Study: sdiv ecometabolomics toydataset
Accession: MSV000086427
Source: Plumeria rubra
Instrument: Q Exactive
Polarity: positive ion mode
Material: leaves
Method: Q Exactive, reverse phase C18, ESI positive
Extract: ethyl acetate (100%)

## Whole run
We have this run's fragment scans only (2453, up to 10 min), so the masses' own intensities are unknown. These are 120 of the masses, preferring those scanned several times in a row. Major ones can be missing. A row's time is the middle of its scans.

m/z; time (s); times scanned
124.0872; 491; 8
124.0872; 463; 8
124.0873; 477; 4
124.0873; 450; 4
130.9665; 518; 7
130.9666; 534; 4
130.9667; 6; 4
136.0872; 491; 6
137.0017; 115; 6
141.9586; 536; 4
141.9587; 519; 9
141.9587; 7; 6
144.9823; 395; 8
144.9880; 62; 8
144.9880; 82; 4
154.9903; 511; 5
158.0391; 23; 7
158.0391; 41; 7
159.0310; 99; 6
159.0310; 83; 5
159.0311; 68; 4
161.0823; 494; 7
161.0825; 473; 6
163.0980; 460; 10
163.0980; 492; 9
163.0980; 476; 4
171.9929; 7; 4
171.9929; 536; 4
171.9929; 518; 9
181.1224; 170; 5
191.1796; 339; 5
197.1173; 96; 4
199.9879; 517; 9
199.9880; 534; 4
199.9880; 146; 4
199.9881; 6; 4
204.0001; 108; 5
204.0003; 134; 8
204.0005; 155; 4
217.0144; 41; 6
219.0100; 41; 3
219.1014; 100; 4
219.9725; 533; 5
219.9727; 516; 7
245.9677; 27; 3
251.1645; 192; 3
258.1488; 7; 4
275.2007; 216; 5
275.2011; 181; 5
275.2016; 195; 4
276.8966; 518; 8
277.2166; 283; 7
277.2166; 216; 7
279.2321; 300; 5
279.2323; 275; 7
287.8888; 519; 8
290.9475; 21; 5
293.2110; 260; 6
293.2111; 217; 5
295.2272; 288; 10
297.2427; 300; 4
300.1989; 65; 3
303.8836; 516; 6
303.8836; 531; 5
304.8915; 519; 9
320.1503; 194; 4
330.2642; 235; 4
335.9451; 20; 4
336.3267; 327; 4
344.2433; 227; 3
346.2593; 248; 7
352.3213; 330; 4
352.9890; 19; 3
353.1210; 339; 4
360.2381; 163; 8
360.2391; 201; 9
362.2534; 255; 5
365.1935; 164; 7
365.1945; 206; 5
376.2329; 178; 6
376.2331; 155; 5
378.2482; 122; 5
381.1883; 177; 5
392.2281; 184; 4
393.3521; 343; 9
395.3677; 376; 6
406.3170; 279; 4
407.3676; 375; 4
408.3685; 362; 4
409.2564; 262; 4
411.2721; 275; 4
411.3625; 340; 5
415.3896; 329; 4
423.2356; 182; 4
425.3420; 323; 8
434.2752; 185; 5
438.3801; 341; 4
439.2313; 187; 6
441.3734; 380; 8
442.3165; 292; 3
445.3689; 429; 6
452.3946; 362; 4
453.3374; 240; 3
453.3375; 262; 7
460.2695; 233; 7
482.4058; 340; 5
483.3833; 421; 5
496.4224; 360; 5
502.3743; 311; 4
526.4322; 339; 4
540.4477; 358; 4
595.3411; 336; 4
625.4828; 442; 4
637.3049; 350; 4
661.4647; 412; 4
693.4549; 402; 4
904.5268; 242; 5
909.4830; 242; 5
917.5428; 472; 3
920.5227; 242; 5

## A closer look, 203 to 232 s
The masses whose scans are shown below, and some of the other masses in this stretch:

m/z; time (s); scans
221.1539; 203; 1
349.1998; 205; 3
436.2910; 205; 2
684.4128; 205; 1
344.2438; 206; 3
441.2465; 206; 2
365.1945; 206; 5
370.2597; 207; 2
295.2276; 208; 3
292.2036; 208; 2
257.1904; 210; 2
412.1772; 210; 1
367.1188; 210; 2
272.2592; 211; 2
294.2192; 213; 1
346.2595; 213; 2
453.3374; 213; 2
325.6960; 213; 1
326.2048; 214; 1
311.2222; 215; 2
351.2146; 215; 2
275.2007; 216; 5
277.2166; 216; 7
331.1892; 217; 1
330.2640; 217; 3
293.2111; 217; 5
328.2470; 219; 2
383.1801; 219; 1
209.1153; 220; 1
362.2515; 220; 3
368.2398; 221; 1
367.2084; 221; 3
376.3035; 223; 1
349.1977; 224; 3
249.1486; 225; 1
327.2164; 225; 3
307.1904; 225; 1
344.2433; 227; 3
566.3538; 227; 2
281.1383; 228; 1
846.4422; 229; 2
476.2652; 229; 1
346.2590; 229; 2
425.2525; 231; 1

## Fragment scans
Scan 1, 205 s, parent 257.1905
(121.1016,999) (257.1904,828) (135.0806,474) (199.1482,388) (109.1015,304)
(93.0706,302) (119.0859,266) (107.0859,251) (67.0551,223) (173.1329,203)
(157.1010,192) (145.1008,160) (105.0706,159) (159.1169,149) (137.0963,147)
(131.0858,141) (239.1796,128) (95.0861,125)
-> Ion formula C18H25O+; adduct and structure open.
Peaks:
- 67.0551: C5H7+
- 93.0706: C7H9+
- 95.0861: C7H11+
- 105.0706: C8H9+
- 107.0859: C8H11+
- 109.1015: C8H13+
- 119.0859: C9H11+
- 121.1016: C9H13+
- 131.0858: C10H11+
- 135.0806: C9H11O+
- 137.0963: C9H13O+
- 145.1008: C11H13+
- 157.1010: C12H13+
- 159.1169: C12H15+
- 173.1329: C13H17+
- 199.1482: C15H19+
- 239.1796: C18H23+
- 257.1904: C18H25O+ precursor

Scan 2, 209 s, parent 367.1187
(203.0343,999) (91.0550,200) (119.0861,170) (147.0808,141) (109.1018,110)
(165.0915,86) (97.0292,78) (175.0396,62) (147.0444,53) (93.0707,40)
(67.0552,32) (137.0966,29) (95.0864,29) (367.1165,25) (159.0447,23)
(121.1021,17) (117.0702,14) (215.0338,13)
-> Ion formula C21H19O6+; adduct and structure open.
Peaks:
- 91.0550: C7H7+
- 97.0292: C5H5O2+
- 119.0861: C9H11+
- 147.0444: C9H7O2+
- 147.0808: C10H11O+
- 165.0915: C10H13O2+
- 175.0396: C10H7O3+
- 203.0343: C11H7O4+
- 367.1165: C21H19O6+ precursor

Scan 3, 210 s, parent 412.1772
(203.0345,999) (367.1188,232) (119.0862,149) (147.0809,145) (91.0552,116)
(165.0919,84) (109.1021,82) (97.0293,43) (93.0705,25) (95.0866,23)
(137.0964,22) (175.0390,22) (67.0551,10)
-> Neutral losses: C2H7N to 367.1188. Fragments with one fitting formula: 119.0862 C9H11+, 109.1021 C8H13+, 91.0552 C7H7+. Candidate ion formulas, none certain: C23H26NO6+ 0.29. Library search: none.

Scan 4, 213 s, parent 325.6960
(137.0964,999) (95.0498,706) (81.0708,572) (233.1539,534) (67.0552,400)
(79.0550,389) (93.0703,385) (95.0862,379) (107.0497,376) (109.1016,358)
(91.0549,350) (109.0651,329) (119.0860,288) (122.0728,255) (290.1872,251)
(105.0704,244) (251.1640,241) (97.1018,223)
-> Fragments with one fitting formula: 119.0860 C9H11+, 109.1016 C8H13+, 107.0497 C7H7O+, 105.0704 C8H9+, 97.1018 C7H13+, 95.0862 C7H11+, 95.0498 C6H7O+, 93.0703 C7H9+, 91.0549 C7H7+, 81.0708 C6H9+, 79.0550 C6H7+, 67.0552 C5H7+. No confident formula. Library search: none.

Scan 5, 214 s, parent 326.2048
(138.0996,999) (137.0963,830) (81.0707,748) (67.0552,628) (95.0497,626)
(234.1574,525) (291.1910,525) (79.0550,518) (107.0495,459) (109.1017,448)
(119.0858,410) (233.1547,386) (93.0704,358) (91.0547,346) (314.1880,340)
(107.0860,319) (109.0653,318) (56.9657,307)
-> Tentative composition C18H29O5+. What was isolated is the M+1 isotope of that ion.

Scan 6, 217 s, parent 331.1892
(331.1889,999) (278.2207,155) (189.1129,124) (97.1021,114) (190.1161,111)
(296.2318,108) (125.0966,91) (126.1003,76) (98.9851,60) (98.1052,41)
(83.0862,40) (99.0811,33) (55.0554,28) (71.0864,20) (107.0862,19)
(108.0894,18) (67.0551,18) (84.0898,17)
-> Ion formula C18H28NaO4+; adduct and structure open. Another ion of the same compound would help confirm this.

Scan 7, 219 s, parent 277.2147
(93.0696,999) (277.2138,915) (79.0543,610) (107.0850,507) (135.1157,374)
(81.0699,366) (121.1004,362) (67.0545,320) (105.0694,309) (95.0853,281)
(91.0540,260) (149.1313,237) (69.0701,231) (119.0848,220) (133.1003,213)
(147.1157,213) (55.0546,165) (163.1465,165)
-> Candidate ion formulas, none certain: C18H29O2+ 0.71. Under C18H29O2+: assigned ions: 121.1004 C9H13+, 119.0848 C9H11+, 107.0850 C8H11+, 105.0694 C8H9+, 95.0853 C7H11+, 93.0696 C7H9+, 91.0540 C7H7+, 81.0699 C6H9+, 79.0543 C6H7+, 69.0701 C5H9+, 67.0545 C5H7+, 55.0546 C4H7+. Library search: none.

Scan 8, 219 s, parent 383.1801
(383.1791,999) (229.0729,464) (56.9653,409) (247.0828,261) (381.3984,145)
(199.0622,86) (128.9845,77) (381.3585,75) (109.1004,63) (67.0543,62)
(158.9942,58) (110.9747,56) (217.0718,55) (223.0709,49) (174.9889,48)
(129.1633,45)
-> Fragments with one fitting formula: 129.1633 C9H21+, 67.0543 C5H7+. No confident formula. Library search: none.

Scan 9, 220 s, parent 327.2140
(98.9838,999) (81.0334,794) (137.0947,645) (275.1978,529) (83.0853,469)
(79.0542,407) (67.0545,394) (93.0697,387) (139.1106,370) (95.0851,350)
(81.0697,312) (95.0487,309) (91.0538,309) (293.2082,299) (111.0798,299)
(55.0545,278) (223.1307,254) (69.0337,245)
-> Fragments with one fitting formula: 95.0851 C7H11+, 93.0697 C7H9+, 91.0538 C7H7+, 83.0853 C6H11+, 81.0697 C6H9+, 79.0542 C6H7+, 67.0545 C5H7+, 55.0545 C4H7+. Candidate ion formulas, none certain: C16H32NaO5+ 0.15. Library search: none.

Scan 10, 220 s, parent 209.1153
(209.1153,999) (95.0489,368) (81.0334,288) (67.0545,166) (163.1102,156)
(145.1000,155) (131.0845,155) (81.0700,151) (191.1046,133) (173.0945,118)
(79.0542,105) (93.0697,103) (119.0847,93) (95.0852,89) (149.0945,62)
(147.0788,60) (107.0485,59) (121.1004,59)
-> Tentative composition C10H18NaO3+. The call may need more than this one scan.
Peaks:
- 67.0545: C5H7+
- 79.0542: C6H7+
- 81.0334: C5H5O+
- 81.0700: C6H9+
- 93.0697: C7H9+
- 95.0489: C6H7O+
- 95.0852: C7H11+
- 107.0485: C7H7O+
- 147.0788: C8H12NaO+
- 149.0945: C8H14NaO+
- 163.1102: C9H16NaO+
- 191.1046: C10H16NaO2+
- 209.1153: C10H18NaO3+ precursor

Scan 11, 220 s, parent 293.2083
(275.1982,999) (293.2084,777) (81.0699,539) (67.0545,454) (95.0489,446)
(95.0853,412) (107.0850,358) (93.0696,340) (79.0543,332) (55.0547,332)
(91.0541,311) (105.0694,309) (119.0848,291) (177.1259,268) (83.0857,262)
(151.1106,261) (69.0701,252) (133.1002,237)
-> Neutral losses: H2O to 275.1982. Fragments with one fitting formula: 95.0853 C7H11+, 93.0696 C7H9+, 91.0541 C7H7+, 83.0857 C6H11+, 81.0699 C6H9+, 79.0543 C6H7+, 69.0701 C5H9+, 67.0545 C5H7+, 55.0547 C4H7+. Candidate ion formulas, none certain: C16H30NaO3+ 0.19; C13H29N2O5+ 0.09. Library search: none.

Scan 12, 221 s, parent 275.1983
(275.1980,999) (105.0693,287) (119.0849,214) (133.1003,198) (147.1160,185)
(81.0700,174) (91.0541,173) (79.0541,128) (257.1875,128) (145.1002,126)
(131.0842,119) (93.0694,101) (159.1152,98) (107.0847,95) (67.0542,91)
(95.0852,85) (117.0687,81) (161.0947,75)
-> Neutral losses: H2O to 257.1875. Fragments with one fitting formula: 105.0693 C8H9+, 95.0852 C7H11+, 93.0694 C7H9+, 81.0700 C6H9+, 79.0541 C6H7+, 67.0542 C5H7+. No confident formula. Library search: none.

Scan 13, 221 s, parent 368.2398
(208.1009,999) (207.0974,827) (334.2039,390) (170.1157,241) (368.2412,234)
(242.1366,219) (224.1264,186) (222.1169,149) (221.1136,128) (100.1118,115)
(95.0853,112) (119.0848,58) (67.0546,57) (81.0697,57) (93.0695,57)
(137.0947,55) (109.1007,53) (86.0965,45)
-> Tentative composition C18H35NNaO5+. Another ion of the same compound would help confirm this.

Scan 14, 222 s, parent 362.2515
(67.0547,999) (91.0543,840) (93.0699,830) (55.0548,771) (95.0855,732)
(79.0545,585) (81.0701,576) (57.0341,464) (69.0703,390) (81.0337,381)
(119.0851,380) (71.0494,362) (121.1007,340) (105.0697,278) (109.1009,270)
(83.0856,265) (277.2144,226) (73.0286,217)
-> Ion C18H36NO6+, likely [M+NH4]+ of C18H32O6; structure open.
Peaks:
- 55.0548: C4H7+
- 57.0341: C3H5O+
- 67.0547: C5H7+
- 69.0703: C5H9+
- 71.0494: C4H7O+
- 73.0286: C3H5O2+
- 79.0545: C6H7+
- 81.0337: C5H5O+
- 81.0701: C6H9+
- 83.0856: C6H11+
- 91.0543: C7H7+
- 93.0699: C7H9+
- 95.0855: C7H11+
- 105.0697: C8H9+
- 109.1009: C8H13+
- 119.0851: C9H11+
- 121.1007: C9H13+

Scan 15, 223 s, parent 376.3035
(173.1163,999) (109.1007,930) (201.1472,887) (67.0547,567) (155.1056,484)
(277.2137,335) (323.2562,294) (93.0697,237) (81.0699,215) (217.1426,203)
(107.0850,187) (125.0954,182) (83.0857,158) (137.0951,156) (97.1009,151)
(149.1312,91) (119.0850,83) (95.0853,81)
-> Ion C20H42NO5+, likely [M+NH4]+ of C20H38O5; structure open.

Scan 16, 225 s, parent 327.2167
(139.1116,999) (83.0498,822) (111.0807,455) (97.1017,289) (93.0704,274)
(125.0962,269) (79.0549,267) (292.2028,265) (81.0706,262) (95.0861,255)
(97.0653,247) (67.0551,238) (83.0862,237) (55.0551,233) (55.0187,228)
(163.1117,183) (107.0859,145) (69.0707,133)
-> Tentative composition C18H31O5+.
Peaks:
- 55.0187: C3H3O+
- 55.0551: C4H7+
- 67.0551: C5H7+
- 69.0707: C5H9+
- 79.0549: C6H7+
- 81.0706: C6H9+
- 83.0498: C5H7O+
- 83.0862: C6H11+
- 93.0704: C7H9+
- 95.0861: C7H11+
- 97.0653: C6H9O+
- 97.1017: C7H13+
- 107.0859: C8H11+
- 111.0807: C7H11O+
- 125.0962: C8H13O+
- 139.1116: C9H15O+
- 163.1117: C11H15O+
- 292.2028: C18H28O3+•

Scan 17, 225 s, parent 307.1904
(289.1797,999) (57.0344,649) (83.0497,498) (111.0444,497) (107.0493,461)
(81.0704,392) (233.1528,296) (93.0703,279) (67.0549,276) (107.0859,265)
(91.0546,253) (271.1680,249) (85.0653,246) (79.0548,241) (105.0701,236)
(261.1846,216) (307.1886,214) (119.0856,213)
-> Tentatively the lipid FA 18:5;O2 (C18H26O4, [M+H]+).
Peaks:
- 57.0344: C3H5O+
- 67.0549: C5H7+
- 79.0548: C6H7+
- 81.0704: C6H9+
- 83.0497: C5H7O+
- 85.0653: C5H9O+
- 91.0546: C7H7+
- 93.0703: C7H9+
- 105.0701: C8H9+
- 107.0493: C7H7O+
- 107.0859: C8H11+
- 111.0444: C6H7O2+
- 119.0856: C9H11+
- 233.1528: C15H21O2+
- 261.1846: C17H25O2+
- 289.1797: C18H25O3+
- 307.1886: C18H27O4+ precursor

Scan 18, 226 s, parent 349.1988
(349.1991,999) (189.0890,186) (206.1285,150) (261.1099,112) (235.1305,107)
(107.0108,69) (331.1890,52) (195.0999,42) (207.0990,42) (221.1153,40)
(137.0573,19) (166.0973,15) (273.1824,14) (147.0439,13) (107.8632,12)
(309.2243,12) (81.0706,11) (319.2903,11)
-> Ion C18H30NaO5+, likely [M+Na]+ of C18H30O5; structure open. This scan alone may not settle the call.
Peaks:
- 81.0706: C6H9+
- 107.0108: C4H4NaO2+
- 137.0573: C6H10NaO2+
- 147.0439: C9H7O2+
- 189.0890: C10H14NaO2+
- 195.0999: C9H16NaO3+
- 207.0990: C10H16NaO3+
- 221.1153: C11H18NaO3+
- 235.1305: C12H20NaO3+
- 261.1099: C13H18NaO4+
- 273.1824: C16H26NaO2+
- 331.1890: C18H28NaO4+
- 349.1991: C18H30NaO5+ precursor

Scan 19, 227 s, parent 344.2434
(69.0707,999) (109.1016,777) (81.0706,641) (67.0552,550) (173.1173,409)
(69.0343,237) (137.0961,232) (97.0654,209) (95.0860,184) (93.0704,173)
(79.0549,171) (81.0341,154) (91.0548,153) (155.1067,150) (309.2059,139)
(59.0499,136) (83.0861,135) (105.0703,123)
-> Appears at about the same time as scan 18, and the two masses fit one molecule, C18H30O5, as [M+Na]+ there and [M+NH4]+ here. The ion is then C18H34NO5+.
Peaks:
- 59.0499: C3H7O+
- 67.0552: C5H7+
- 69.0343: C4H5O+
- 69.0707: C5H9+
- 79.0549: C6H7+
- 81.0341: C5H5O+
- 81.0706: C6H9+
- 83.0861: C6H11+
- 91.0548: C7H7+
- 93.0704: C7H9+
- 95.0860: C7H11+
- 97.0654: C6H9O+
- 105.0703: C8H9+
- 109.1016: C8H13+
- 137.0961: C9H13O+
- 155.1067: C9H15O2+
- 173.1173: C9H17O3+
- 309.2059: C18H29O4+

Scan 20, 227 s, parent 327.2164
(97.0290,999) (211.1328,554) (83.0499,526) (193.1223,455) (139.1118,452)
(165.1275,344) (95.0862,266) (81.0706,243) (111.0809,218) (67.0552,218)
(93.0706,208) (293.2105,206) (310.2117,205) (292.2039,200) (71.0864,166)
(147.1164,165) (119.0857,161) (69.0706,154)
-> Elutes with scan 18, and the two masses fit one molecule, C18H30O5, as [M+Na]+ there and [M+H]+ here. That would make the ion C18H31O5+.
Peaks:
- 67.0552: C5H7+
- 69.0706: C5H9+
- 71.0864: C5H11+
- 81.0706: C6H9+
- 83.0499: C5H7O+
- 93.0706: C7H9+
- 95.0862: C7H11+
- 97.0290: C5H5O2+
- 111.0809: C7H11O+
- 119.0857: C9H11+
- 139.1118: C9H15O+
- 147.1164: C11H15+
- 165.1275: C11H17O+
- 193.1223: C12H17O2+
- 211.1328: C12H19O3+
- 292.2039: C18H28O3+•

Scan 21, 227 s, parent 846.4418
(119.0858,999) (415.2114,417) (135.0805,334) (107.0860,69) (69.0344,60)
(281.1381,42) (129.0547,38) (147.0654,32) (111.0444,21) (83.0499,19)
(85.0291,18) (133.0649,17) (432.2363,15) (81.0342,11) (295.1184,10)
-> Fragments with one fitting formula: 119.0858 C9H11+, 107.0860 C8H11+, 69.0344 C4H5O+. No confident formula. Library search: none.

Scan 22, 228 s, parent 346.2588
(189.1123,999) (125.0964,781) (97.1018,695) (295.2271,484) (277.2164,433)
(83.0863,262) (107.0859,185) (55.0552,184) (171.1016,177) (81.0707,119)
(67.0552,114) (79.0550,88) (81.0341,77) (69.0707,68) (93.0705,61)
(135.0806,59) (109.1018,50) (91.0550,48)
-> Ion formula C18H36NO5+; adduct and structure open.
Peaks:
- 55.0552: C4H7+
- 67.0552: C5H7+
- 69.0707: C5H9+
- 79.0550: C6H7+
- 81.0341: C5H5O+
- 81.0707: C6H9+
- 83.0863: C6H11+
- 91.0550: C7H7+
- 93.0705: C7H9+
- 97.1018: C7H13+
- 107.0859: C8H11+
- 109.1018: C8H13+
- 125.0964: C8H13O+
- 135.0806: C9H11O+
- 171.1016: C9H15O3+
- 189.1123: C9H17O4+

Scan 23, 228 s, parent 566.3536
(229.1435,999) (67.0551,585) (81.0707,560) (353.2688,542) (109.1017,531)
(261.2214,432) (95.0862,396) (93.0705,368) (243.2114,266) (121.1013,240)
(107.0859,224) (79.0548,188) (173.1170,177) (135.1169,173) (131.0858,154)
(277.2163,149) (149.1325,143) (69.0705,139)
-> Ion C27H52NO11+, likely [M+NH4]+ of C27H48O11; structure open.
Peaks:
- 67.0551: C5H7+
- 69.0705: C5H9+
- 79.0548: C6H7+
- 81.0707: C6H9+
- 93.0705: C7H9+
- 95.0862: C7H11+
- 107.0859: C8H11+
- 109.1017: C8H13+
- 121.1013: C9H13+
- 131.0858: C10H11+
- 135.1169: C10H15+
- 149.1325: C11H17+
- 173.1170: C9H17O3+
- 229.1435: C12H21O4+
- 243.2114: C18H27+
- 261.2214: C18H29O+
- 277.2163: C18H29O2+
- 353.2688: C21H37O4+

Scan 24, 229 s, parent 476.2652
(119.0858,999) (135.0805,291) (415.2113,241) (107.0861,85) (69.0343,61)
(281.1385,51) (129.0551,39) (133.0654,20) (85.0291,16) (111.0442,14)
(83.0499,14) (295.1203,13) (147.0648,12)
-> Candidate ion formulas, none certain: C26H38NO7+ 0.55. Under C26H38NO7+: fragments: 415.2113 C24H31O6+, 281.1385 C15H21O5+, 135.0805 C9H11O+, 119.0858 C9H11+, 107.0861 C8H11+, 69.0343 C4H5O+. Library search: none.

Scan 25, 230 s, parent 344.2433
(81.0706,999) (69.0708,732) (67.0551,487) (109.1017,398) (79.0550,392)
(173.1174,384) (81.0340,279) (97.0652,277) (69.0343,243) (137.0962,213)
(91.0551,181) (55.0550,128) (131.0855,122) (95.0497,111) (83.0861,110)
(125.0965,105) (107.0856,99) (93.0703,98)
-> Appears at about the same time as scan 18, and the two masses fit one molecule, C18H30O5, as [M+Na]+ there and [M+NH4]+ here. The ion is then C18H34NO5+.
Peaks:
- 55.0550: C4H7+
- 67.0551: C5H7+
- 69.0343: C4H5O+
- 69.0708: C5H9+
- 79.0550: C6H7+
- 81.0340: C5H5O+
- 81.0706: C6H9+
- 83.0861: C6H11+
- 91.0551: C7H7+
- 93.0703: C7H9+
- 95.0497: C6H7O+
- 97.0652: C6H9O+
- 107.0856: C8H11+
- 109.1017: C8H13+
- 125.0965: C8H13O+
- 131.0855: C10H11+
- 137.0962: C9H13O+
- 173.1174: C9H17O3+

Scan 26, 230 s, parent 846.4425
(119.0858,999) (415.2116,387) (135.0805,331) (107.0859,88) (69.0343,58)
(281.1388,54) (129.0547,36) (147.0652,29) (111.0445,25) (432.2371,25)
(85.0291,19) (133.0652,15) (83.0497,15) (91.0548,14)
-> Fragments with one fitting formula: 119.0858 C9H11+, 107.0859 C8H11+, 69.0343 C4H5O+. No confident formula. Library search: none.

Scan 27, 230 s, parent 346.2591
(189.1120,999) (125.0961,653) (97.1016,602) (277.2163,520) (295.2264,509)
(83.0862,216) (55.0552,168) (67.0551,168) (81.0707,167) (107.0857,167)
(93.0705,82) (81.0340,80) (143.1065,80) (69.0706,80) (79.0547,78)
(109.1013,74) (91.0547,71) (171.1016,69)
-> Ion formula C18H36NO5+; adduct and structure open.
Peaks:
- 55.0552: C4H7+
- 67.0551: C5H7+
- 69.0706: C5H9+
- 79.0547: C6H7+
- 81.0340: C5H5O+
- 81.0707: C6H9+
- 83.0862: C6H11+
- 91.0547: C7H7+
- 93.0705: C7H9+
- 97.1016: C7H13+
- 107.0857: C8H11+
- 109.1013: C8H13+
- 125.0961: C8H13O+
- 143.1065: C8H15O2+
- 171.1016: C9H15O3+
- 189.1120: C9H17O4+

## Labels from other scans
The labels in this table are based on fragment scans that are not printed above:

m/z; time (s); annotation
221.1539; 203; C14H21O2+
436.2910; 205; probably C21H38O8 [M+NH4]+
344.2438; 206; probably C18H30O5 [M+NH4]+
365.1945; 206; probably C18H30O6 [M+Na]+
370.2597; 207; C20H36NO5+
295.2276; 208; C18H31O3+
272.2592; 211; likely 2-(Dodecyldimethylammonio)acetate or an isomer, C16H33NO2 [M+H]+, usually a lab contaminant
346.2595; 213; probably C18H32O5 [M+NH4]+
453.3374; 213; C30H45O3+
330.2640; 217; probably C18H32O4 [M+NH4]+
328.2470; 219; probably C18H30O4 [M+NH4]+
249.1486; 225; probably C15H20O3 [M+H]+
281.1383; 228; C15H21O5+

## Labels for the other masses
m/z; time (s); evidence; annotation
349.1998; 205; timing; probably [M+Na]+ of the molecule that gives 344.2438 (C18H30O5)
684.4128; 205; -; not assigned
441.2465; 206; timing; probably [M+Na]+ of the molecule that gives 436.2910 (C21H38O8)
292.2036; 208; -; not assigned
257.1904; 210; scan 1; C18H25O+
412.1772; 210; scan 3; not assigned
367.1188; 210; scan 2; C21H19O6+
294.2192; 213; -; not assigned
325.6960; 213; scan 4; not assigned
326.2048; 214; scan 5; perhaps an isotope peak of C18H29O5+
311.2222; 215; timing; probably [M+H]+ of the molecule that gives 328.2470 (C18H30O4)
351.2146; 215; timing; probably [M+Na]+ of the molecule that gives 346.2595 (C18H32O5)
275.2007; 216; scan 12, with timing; probably [M+H-2H2O]+ of the molecule that gives 328.2470 (C18H30O4)
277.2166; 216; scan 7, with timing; probably [M+H-2H2O]+ of the molecule that gives 330.2640 (C18H32O4)
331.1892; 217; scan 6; probably C18H28NaO4+
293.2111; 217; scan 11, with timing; probably [M+H-H2O]+ of the molecule that gives 328.2470 (C18H30O4)
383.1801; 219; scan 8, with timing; probably [M+K]+ of the molecule that gives 362.2515 (C18H32O6)
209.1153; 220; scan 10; tentatively C10H18NaO3+
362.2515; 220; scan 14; probably C18H32O6 [M+NH4]+
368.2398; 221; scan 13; tentatively C18H35NNaO5+
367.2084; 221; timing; probably [M+Na]+ of the molecule that gives 362.2515 (C18H32O6)
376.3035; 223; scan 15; probably C20H38O5 [M+NH4]+
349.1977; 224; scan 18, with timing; probably [M+Na]+ of the molecule that gives 344.2433 (C18H30O5)
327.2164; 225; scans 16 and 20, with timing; probably [M+H]+ of the molecule that gives 344.2433 (C18H30O5)
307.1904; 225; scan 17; tentatively FA 18:5;O2, C18H26O4 [M+H]+
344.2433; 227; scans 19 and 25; probably C18H30O5 [M+NH4]+
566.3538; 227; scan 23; probably C27H48O11 [M+NH4]+
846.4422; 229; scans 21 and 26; not assigned
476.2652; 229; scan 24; not assigned
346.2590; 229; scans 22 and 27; C18H36NO5+
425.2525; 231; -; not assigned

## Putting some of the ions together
- At 205 s, 2 masses probably come from one molecule, C21H38O8: 436.2910 [M+NH4]+ and 441.2465 [M+Na]+.
- At 206 s, 2 masses probably come from one molecule, C18H30O5: 344.2438 [M+NH4]+ and 349.1998 [M+Na]+.
- At 213 s, 2 masses probably come from one molecule, C18H32O5: 346.2595 [M+NH4]+ and 351.2146 [M+Na]+.
- At 217 s, 2 masses probably come from one molecule, C18H32O4: 330.2640 [M+NH4]+ and 277.2166 [M+H-2H2O]+.
- At 219 s, 4 masses probably come from one molecule, C18H30O4: 328.2470 [M+NH4]+, 311.2222 [M+H]+, 293.2111 [M+H-H2O]+ and 275.2007 [M+H-2H2O]+.
- At 220 s, 3 masses probably come from one molecule, C18H32O6: 362.2515 [M+NH4]+, 367.2084 [M+Na]+ and 383.1801 [M+K]+.
- At 227 s, 3 masses probably come from one molecule, C18H30O5: 344.2433 [M+NH4]+, 327.2164 [M+H]+ and 349.1977 [M+Na]+.